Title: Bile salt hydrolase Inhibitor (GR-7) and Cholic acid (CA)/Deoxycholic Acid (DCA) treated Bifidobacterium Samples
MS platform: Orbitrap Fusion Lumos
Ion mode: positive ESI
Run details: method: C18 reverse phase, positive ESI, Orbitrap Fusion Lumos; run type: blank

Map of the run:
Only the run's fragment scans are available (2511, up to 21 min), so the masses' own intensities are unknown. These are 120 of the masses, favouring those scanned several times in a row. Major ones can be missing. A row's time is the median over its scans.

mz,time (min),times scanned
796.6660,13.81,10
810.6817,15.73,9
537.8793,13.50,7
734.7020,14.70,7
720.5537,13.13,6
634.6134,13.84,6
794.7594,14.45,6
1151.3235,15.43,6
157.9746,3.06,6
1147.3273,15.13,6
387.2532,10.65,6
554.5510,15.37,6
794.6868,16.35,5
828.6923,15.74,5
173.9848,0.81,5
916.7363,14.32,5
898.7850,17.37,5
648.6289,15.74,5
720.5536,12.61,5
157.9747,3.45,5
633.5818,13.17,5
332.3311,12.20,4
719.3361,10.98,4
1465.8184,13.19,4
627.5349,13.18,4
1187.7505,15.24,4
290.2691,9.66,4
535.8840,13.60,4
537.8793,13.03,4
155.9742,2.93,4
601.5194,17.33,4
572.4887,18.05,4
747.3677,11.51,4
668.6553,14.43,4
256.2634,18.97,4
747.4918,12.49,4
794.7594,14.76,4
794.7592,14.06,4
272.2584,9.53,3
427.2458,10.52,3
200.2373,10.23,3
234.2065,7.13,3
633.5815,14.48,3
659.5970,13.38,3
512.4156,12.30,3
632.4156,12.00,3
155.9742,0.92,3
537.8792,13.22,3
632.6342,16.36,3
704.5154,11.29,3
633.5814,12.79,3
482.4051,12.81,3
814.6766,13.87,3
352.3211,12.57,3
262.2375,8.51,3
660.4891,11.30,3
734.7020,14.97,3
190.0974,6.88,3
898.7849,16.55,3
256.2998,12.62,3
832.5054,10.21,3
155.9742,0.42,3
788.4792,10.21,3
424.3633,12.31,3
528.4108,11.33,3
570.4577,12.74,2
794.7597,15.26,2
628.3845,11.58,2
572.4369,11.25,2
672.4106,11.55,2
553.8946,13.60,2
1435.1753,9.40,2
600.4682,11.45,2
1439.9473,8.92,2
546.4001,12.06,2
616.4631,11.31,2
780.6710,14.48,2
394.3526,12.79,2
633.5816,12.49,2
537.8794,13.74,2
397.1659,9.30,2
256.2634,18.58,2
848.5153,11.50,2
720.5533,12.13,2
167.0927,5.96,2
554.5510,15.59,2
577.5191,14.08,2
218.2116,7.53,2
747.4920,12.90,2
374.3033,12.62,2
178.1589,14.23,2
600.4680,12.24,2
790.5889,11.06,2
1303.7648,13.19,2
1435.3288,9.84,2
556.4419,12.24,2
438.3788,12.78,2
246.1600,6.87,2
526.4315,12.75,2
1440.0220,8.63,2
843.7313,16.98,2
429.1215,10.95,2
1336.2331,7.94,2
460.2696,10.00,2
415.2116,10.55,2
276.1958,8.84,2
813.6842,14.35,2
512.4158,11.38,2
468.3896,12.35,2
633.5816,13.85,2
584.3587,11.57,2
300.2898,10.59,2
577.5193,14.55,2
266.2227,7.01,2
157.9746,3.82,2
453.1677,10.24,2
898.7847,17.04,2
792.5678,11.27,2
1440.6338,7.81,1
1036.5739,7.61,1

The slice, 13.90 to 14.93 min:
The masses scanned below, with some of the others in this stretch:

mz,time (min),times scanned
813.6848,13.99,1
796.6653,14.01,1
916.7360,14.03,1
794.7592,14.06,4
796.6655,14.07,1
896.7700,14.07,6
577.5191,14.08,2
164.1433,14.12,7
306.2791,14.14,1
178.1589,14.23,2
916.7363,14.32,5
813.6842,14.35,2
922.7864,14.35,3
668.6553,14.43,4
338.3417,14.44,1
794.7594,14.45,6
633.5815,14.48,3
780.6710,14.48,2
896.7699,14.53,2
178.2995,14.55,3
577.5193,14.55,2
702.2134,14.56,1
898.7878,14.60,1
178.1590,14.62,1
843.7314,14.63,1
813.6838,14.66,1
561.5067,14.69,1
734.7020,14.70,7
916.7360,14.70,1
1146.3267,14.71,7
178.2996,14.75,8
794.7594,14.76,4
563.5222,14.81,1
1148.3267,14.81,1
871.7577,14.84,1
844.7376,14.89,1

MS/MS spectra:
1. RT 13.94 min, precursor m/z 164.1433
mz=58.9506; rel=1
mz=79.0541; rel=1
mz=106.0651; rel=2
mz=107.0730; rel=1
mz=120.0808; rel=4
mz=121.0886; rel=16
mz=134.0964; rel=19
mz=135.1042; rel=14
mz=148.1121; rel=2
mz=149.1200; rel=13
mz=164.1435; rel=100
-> Likely formula C11H17N ([M+H]+, ion C11H18N+). (p = 0.97). Class: Pyridines and derivatives.
Peaks: 79.0541 C6H7+ loss of C5H11N; 106.0651 C7H8N+ loss of C4H10; 120.0808 C8H10N+ loss of C3H8; 121.0886 C8H11N+•; 134.0964 C9H12N+ loss of C2H6; 135.1042 C9H13N+•; 148.1121 C10H14N+ loss of CH4; 149.1200 C10H15N+•; 164.1435 precursor

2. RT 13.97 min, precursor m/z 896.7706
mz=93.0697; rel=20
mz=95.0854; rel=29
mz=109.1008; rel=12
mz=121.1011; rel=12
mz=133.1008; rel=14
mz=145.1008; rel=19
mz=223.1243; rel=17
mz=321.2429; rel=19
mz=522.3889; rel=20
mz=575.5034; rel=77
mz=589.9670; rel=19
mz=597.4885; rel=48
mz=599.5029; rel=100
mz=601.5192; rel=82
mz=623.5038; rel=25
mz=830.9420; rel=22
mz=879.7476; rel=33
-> Level 3: TG 54:6 | C57H98O6 | [M+NH4]+. Sum composition; the individual chains are not resolved.
Peaks: 93.0697 C7H9+; 95.0854 C7H11+; 109.1008 C8H13+; 121.1011 C9H13+; 133.1008 C10H13+; 145.1008 C11H13+; 321.2429 C20H33O3+; 575.5034 C37H67O4+; 597.4885 C39H65O4+; 599.5029 C39H67O4+; 601.5192 C39H69O4+; 623.5038 C41H67O4+

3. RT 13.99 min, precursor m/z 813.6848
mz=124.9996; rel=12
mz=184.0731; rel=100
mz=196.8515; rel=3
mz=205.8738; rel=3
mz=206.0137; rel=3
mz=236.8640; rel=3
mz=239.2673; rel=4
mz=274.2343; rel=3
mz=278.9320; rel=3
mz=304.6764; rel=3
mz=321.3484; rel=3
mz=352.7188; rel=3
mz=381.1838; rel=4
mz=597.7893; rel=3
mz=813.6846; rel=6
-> Fragments are those of a sphingomyelin. Mass fits SM 42:2;O2, C47H93N2O6P, as [M+H]+. Sum composition; the individual chains are not resolved.
Peaks: 124.9996 C2H6O4P+; 184.0731 C5H15NO4P+; 813.6846 precursor

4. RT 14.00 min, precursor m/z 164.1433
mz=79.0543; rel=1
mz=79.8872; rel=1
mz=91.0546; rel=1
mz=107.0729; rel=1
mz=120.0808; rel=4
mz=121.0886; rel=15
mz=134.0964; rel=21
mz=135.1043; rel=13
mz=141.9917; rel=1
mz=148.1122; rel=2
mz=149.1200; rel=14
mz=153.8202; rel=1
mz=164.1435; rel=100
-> Likely formula C11H17N ([M+H]+, ion C11H18N+). (p = 0.96). Class: Pyridines and derivatives.
Peaks: 79.0543 C6H7+ loss of C5H11N; 91.0546 C7H7+ loss of C4H11N; 120.0808 C8H10N+ loss of C3H8; 121.0886 C8H11N+•; 134.0964 C9H12N+ loss of C2H6; 135.1043 C9H13N+•; 148.1122 C10H14N+ loss of CH4; 149.1200 C10H15N+•; 164.1435 precursor

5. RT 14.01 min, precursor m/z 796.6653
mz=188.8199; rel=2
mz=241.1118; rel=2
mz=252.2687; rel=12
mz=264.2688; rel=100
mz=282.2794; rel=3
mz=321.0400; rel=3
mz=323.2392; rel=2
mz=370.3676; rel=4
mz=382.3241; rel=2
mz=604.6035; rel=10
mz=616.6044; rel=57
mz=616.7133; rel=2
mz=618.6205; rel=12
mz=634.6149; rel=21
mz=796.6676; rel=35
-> The fragments point to hexosylceramide: HexCer 18:1;O2/23:1, C47H89NO8, [M+H]+. Double-bond positions are not determined.
Peaks: 252.2687 C17H34N+; 264.2688 C18H34N+; 604.6035 C40H78NO2+ loss of C7H12O6; 796.6676 precursor

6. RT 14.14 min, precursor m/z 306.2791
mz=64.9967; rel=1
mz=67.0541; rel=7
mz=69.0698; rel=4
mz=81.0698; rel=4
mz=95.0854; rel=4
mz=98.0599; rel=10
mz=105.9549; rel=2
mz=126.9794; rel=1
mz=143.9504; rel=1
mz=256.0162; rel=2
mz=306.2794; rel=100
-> The ion is C20H36NO+. (p = 0.99).
Peaks: 67.0541 C5H7+; 69.0698 C5H9+; 81.0698 C6H9+; 95.0854 C7H11+; 98.0599 C5H8NO+; 306.2794 precursor

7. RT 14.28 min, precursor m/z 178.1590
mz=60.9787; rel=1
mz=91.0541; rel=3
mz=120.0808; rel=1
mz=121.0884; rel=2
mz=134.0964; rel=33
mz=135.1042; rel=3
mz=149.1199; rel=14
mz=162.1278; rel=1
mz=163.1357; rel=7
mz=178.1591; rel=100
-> Likely formula C12H19N ([M+H]+, ion C12H20N+). (p = 0.76).
Peaks: 91.0541 C7H7+ loss of C5H13N; 120.0808 C8H10N+ loss of C4H10; 134.0964 C9H12N+ loss of C3H8; 149.1199 C10H15N+•; 162.1278 C11H16N+ loss of CH4; 163.1357 C11H17N+•; 178.1591 precursor

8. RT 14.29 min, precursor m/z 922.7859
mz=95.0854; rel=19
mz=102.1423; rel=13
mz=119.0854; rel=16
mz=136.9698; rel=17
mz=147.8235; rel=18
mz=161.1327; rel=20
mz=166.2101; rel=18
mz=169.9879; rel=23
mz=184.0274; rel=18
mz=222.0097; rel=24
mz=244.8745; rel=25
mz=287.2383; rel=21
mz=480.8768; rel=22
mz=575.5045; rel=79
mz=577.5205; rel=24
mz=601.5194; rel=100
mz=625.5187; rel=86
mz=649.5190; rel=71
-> The ion is C59H104NO6+. (p = 1.00). Class: Glycerolipids.
Peaks: 95.0854 C7H11+; 119.0854 C9H11+; 161.1327 C12H17+; 575.5045 C40H65NO+•; 577.5205 C40H67NO+•; 601.5194 C39H69O4+; 625.5187 C41H69O4+; 649.5190 C43H69O4+

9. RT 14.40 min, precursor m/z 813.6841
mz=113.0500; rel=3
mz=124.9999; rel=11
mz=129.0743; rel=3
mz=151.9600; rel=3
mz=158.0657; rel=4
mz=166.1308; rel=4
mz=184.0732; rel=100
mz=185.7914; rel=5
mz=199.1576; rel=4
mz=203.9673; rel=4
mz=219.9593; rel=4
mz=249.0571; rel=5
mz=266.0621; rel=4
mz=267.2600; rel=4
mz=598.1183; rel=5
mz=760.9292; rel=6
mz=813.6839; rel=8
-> SM 42:2;O2, C47H93N2O6P, [M+H]+; sphingomyelin by its class-specific fragments.
Peaks: 124.9999 C2H6O4P+; 184.0732 C5H15NO4P+; 813.6839 precursor

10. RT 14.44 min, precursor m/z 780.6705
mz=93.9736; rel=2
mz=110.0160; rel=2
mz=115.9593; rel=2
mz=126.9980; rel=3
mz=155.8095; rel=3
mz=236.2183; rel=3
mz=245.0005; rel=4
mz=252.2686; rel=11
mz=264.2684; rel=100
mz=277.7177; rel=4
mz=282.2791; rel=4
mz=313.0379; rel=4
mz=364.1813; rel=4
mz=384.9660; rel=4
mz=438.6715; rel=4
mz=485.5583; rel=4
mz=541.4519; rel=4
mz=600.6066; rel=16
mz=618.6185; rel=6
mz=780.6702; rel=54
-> Likely formula C47H91NO8 ([M+H-H2O]+, ion C47H90NO7+). (p = 0.92).
Peaks: 252.2686 C17H34N+; 264.2684 C18H34N+; 282.2791 C18H36NO+; 600.6066 C41H78NO+ loss of C6H12O6; 618.6185 C41H80NO2+ loss of C6H10O5; 780.6702 precursor

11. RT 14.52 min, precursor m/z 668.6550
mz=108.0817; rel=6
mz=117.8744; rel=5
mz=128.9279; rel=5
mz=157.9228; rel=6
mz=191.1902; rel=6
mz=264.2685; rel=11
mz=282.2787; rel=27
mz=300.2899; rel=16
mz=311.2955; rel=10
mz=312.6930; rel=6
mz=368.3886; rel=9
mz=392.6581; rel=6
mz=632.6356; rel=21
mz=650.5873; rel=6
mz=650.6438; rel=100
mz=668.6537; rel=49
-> Tentatively the lipid Cer 42:0;O3 (C42H85NO4, [M+H]+). (p = 0.64).
Peaks: 264.2685 C18H34N+; 282.2787 C18H36NO+; 300.2899 C18H38NO2+; 368.3886 C24H50NO+; 650.6438 C42H84NO3+ loss of H2O; 668.6537 precursor

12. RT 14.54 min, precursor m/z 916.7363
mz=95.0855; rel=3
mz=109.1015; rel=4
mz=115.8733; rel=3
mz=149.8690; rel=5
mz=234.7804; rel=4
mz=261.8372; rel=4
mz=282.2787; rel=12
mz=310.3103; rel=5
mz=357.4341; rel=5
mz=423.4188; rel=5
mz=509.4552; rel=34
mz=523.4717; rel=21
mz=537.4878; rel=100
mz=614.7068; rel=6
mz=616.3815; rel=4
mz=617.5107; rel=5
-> Tentative composition C52H103NO9P+. (p = 0.68).
Peaks: 282.2787 C18H36NO+; 310.3103 C20H40NO+; 423.4188 C28H55O2+; 509.4552 C32H61O4+; 523.4717 C33H63O4+; 537.4878 C34H65O4+

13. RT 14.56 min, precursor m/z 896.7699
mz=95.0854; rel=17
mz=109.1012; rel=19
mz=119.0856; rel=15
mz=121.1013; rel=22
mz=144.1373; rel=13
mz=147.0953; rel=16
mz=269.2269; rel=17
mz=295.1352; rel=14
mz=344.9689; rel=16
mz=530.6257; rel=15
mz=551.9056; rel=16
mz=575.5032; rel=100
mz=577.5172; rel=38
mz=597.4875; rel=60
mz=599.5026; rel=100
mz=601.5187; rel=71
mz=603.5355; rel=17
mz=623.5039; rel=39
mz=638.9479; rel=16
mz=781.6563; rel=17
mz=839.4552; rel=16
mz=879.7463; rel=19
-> The ion is C57H102NO6+. (p = 1.00). Class: Glycerolipids.
Peaks: 95.0854 C7H11+; 109.1012 C8H13+; 119.0856 C9H11+; 121.1013 C9H13+; 269.2269 C20H29+; 575.5032 C37H67O4+; 577.5172 C37H69O4+; 597.4875 C39H65O4+; 599.5026 C39H67O4+; 601.5187 C39H69O4+; 603.5355 C39H71O4+; 623.5039 C41H67O4+; 781.6563 C50H87NO5+•

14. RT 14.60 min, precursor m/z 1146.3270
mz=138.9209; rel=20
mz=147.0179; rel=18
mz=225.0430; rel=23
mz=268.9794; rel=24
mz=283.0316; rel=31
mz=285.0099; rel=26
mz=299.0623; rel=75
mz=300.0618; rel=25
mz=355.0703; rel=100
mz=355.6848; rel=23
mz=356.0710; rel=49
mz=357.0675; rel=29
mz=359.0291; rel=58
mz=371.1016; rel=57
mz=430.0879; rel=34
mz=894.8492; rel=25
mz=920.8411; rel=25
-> Reads as siloxane background ion. This scan alone may not settle the call. (p = 0.93)

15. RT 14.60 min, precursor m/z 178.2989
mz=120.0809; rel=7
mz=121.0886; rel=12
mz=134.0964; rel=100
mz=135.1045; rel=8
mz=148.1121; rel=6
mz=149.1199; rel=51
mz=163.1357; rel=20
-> No confident match or formula.

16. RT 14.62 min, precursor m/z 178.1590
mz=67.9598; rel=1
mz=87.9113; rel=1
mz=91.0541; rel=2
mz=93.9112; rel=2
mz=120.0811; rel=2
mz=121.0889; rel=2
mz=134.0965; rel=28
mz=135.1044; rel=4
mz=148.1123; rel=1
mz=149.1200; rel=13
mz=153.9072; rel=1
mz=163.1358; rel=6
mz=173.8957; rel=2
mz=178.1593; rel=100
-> Likely formula C12H19N ([M+H]+, ion C12H20N+). (p = 0.75).
Peaks: 91.0541 C7H7+ loss of C5H13N; 120.0811 C8H10N+ loss of C4H10; 134.0965 C9H12N+ loss of C3H8; 135.1044 C9H13N+•; 148.1123 C10H14N+ loss of C2H6; 149.1200 C10H15N+•; 163.1358 C11H17N+•; 178.1593 precursor

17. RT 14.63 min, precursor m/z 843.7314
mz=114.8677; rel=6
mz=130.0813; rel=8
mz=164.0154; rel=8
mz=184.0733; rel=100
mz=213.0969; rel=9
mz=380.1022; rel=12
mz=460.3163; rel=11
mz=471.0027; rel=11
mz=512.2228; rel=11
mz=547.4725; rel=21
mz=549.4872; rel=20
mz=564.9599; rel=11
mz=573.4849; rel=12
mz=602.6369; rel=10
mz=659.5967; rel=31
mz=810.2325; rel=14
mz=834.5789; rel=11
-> sphingomyelin; SM 44:1;O2; C49H99N2O6P; [M+H]+. Only the total of carbons and double bonds is known.
Peaks: 184.0733 C5H15NO4P+

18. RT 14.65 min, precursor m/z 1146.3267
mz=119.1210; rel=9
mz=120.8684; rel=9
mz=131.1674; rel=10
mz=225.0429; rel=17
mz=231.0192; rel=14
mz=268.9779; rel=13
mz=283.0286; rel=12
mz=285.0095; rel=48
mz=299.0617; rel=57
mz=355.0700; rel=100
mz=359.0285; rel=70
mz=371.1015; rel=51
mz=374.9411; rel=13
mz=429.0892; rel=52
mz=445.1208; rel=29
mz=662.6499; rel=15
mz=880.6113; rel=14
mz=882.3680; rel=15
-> Reads as siloxane background ion. (p = 0.95)

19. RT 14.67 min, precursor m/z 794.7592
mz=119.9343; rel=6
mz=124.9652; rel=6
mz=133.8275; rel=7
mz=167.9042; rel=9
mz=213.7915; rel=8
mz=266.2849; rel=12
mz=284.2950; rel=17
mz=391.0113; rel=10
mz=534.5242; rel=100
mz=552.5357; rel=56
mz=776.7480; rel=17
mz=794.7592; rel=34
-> [M+H]+ of C50H99NO5; a weak lead is CCCCCCCCCCCCCCCC(O)C(CO)NC(=O)CC(CCCCCCCCCCCCCC)OC(=O)CCCCCCCCCCCCCC or something close to it. (p = 0.59). Class: Fatty Acyls.
Peaks: 266.2849 C18H36N+; 284.2950 C18H38NO+; 534.5242 C35H68NO2+; 552.5357 C35H70NO3+; 776.7480 C50H98NO4+ loss of H2O; 794.7592 precursor

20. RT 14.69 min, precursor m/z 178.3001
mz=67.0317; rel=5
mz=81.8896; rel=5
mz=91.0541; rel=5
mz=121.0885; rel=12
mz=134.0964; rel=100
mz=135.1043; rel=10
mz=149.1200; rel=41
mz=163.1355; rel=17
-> No annotation.

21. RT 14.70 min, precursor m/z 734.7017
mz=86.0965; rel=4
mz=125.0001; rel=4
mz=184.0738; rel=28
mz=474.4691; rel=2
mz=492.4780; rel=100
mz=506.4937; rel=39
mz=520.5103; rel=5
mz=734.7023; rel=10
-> Formula candidates: C47H92NO4+, score 0.82. Assuming C47H92NO4+: fragment formulas: 506.4937 C33H64NO2+, 492.4780 C32H62NO2+.

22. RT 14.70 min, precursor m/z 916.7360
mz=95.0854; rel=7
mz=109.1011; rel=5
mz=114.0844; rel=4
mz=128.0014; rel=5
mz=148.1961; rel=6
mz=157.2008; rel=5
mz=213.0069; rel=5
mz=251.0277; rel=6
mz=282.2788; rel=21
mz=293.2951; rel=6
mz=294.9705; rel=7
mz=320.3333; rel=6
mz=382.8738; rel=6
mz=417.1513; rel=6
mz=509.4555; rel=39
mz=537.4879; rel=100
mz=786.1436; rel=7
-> Tentative composition C52H103NO9P+. (p = 0.68).
Peaks: 95.0854 C7H11+; 109.1011 C8H13+; 282.2788 C18H36NO+; 509.4555 C32H61O4+; 537.4879 C34H65O4+

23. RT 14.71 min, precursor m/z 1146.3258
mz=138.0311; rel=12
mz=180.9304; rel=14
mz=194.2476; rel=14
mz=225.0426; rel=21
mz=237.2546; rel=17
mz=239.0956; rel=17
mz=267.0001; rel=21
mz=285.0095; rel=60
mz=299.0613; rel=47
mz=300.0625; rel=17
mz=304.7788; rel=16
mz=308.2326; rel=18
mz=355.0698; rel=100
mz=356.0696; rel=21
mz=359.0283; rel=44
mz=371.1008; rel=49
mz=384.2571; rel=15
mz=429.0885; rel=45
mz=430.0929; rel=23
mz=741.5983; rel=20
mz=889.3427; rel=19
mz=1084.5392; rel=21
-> Reads as siloxane background ion. This scan alone may not settle the call. (p = 0.93)

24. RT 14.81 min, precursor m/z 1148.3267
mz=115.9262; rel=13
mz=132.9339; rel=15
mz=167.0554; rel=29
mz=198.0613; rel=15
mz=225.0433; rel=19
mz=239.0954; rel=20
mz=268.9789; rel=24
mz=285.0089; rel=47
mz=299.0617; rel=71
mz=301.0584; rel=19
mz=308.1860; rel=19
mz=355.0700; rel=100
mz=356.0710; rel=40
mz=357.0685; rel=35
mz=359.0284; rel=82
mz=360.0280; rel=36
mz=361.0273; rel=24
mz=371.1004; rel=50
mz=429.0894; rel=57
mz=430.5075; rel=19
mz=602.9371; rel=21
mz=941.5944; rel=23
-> Reads as siloxane background ion. (p = 0.95)

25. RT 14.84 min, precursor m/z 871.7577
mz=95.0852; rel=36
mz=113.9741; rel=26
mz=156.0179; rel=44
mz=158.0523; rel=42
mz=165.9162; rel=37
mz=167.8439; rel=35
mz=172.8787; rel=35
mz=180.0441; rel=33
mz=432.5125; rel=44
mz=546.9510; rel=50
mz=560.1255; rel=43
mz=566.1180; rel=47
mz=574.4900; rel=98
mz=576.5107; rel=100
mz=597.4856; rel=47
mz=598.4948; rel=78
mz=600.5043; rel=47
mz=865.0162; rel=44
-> The ion is C55H100NO6+. The selected precursor is its M+1 isotope peak.

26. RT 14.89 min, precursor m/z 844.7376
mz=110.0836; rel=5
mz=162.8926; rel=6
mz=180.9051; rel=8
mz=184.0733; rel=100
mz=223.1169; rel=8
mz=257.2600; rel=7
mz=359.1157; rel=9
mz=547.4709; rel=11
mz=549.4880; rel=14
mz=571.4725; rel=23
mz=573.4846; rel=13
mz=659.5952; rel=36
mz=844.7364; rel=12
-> triacylglycerol; TG 50:4; C53H94O6; [M+NH4]+. Only the total of carbons and double bonds is known.
Peaks: 223.1169 C9H19O6+; 547.4709 C35H63O4+; 549.4880 C35H65O4+; 571.4725 C37H63O4+; 659.5952 C43H79O4+ loss of C10H19NO2; 844.7364 precursor

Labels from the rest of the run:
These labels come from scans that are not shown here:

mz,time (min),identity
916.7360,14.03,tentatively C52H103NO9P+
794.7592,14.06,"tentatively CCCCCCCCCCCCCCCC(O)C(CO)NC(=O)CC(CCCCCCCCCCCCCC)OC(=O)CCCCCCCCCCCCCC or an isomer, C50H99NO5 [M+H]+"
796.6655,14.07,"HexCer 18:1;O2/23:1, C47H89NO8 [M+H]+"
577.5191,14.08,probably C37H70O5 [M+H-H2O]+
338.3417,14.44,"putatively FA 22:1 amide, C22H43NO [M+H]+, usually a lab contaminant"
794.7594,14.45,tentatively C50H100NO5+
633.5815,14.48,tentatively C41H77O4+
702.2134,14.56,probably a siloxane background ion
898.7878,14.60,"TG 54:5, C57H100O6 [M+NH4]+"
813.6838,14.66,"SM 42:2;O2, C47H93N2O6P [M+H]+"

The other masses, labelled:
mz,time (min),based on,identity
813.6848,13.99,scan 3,"SM 42:2;O2, C47H93N2O6P [M+H]+"
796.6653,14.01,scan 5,"HexCer 18:1;O2/23:1, C47H89NO8 [M+H]+"
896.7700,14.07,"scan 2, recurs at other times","TG 54:6, C57H98O6 [M+NH4]+ (perhaps background, or a peak's tail)"
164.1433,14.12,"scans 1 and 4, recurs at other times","probably C11H17N [M+H]+ (perhaps background, or a peak's tail)"
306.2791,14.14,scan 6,C20H36NO+
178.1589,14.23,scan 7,probably C12H19N [M+H]+
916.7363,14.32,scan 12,tentatively C52H103NO9P+
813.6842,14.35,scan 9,"SM 42:2;O2, C47H93N2O6P [M+H]+"
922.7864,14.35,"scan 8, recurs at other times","C59H104NO6+ (perhaps background, or a peak's tail)"
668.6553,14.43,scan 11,"tentatively Cer 42:0;O3, C42H85NO4 [M+H]+"
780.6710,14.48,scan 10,probably C47H91NO8 [M+H-H2O]+
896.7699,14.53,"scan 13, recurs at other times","C57H102NO6+ (perhaps background, or a peak's tail)"
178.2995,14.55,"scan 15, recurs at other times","unlabelled (perhaps background, or a peak's tail)"
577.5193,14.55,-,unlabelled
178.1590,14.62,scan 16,probably C12H19N [M+H]+
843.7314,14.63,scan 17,"SM 44:1;O2, C49H99N2O6P [M+H]+"
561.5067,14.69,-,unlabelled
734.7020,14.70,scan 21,unlabelled
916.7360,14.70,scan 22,tentatively C52H103NO9P+
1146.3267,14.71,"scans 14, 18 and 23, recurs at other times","probably a siloxane background ion (perhaps background, or a peak's tail)"
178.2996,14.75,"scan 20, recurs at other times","unlabelled (perhaps background, or a peak's tail)"
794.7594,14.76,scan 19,"tentatively CCCCCCCCCCCCCCCC(O)C(CO)NC(=O)CC(CCCCCCCCCCCCCC)OC(=O)CCCCCCCCCCCCCC or an isomer, C50H99NO5 [M+H]+"
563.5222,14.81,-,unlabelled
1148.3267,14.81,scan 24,probably a siloxane background ion
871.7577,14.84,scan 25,perhaps an isotope peak of C55H100NO6+
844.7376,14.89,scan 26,"TG 50:4, C53H94O6 [M+NH4]+"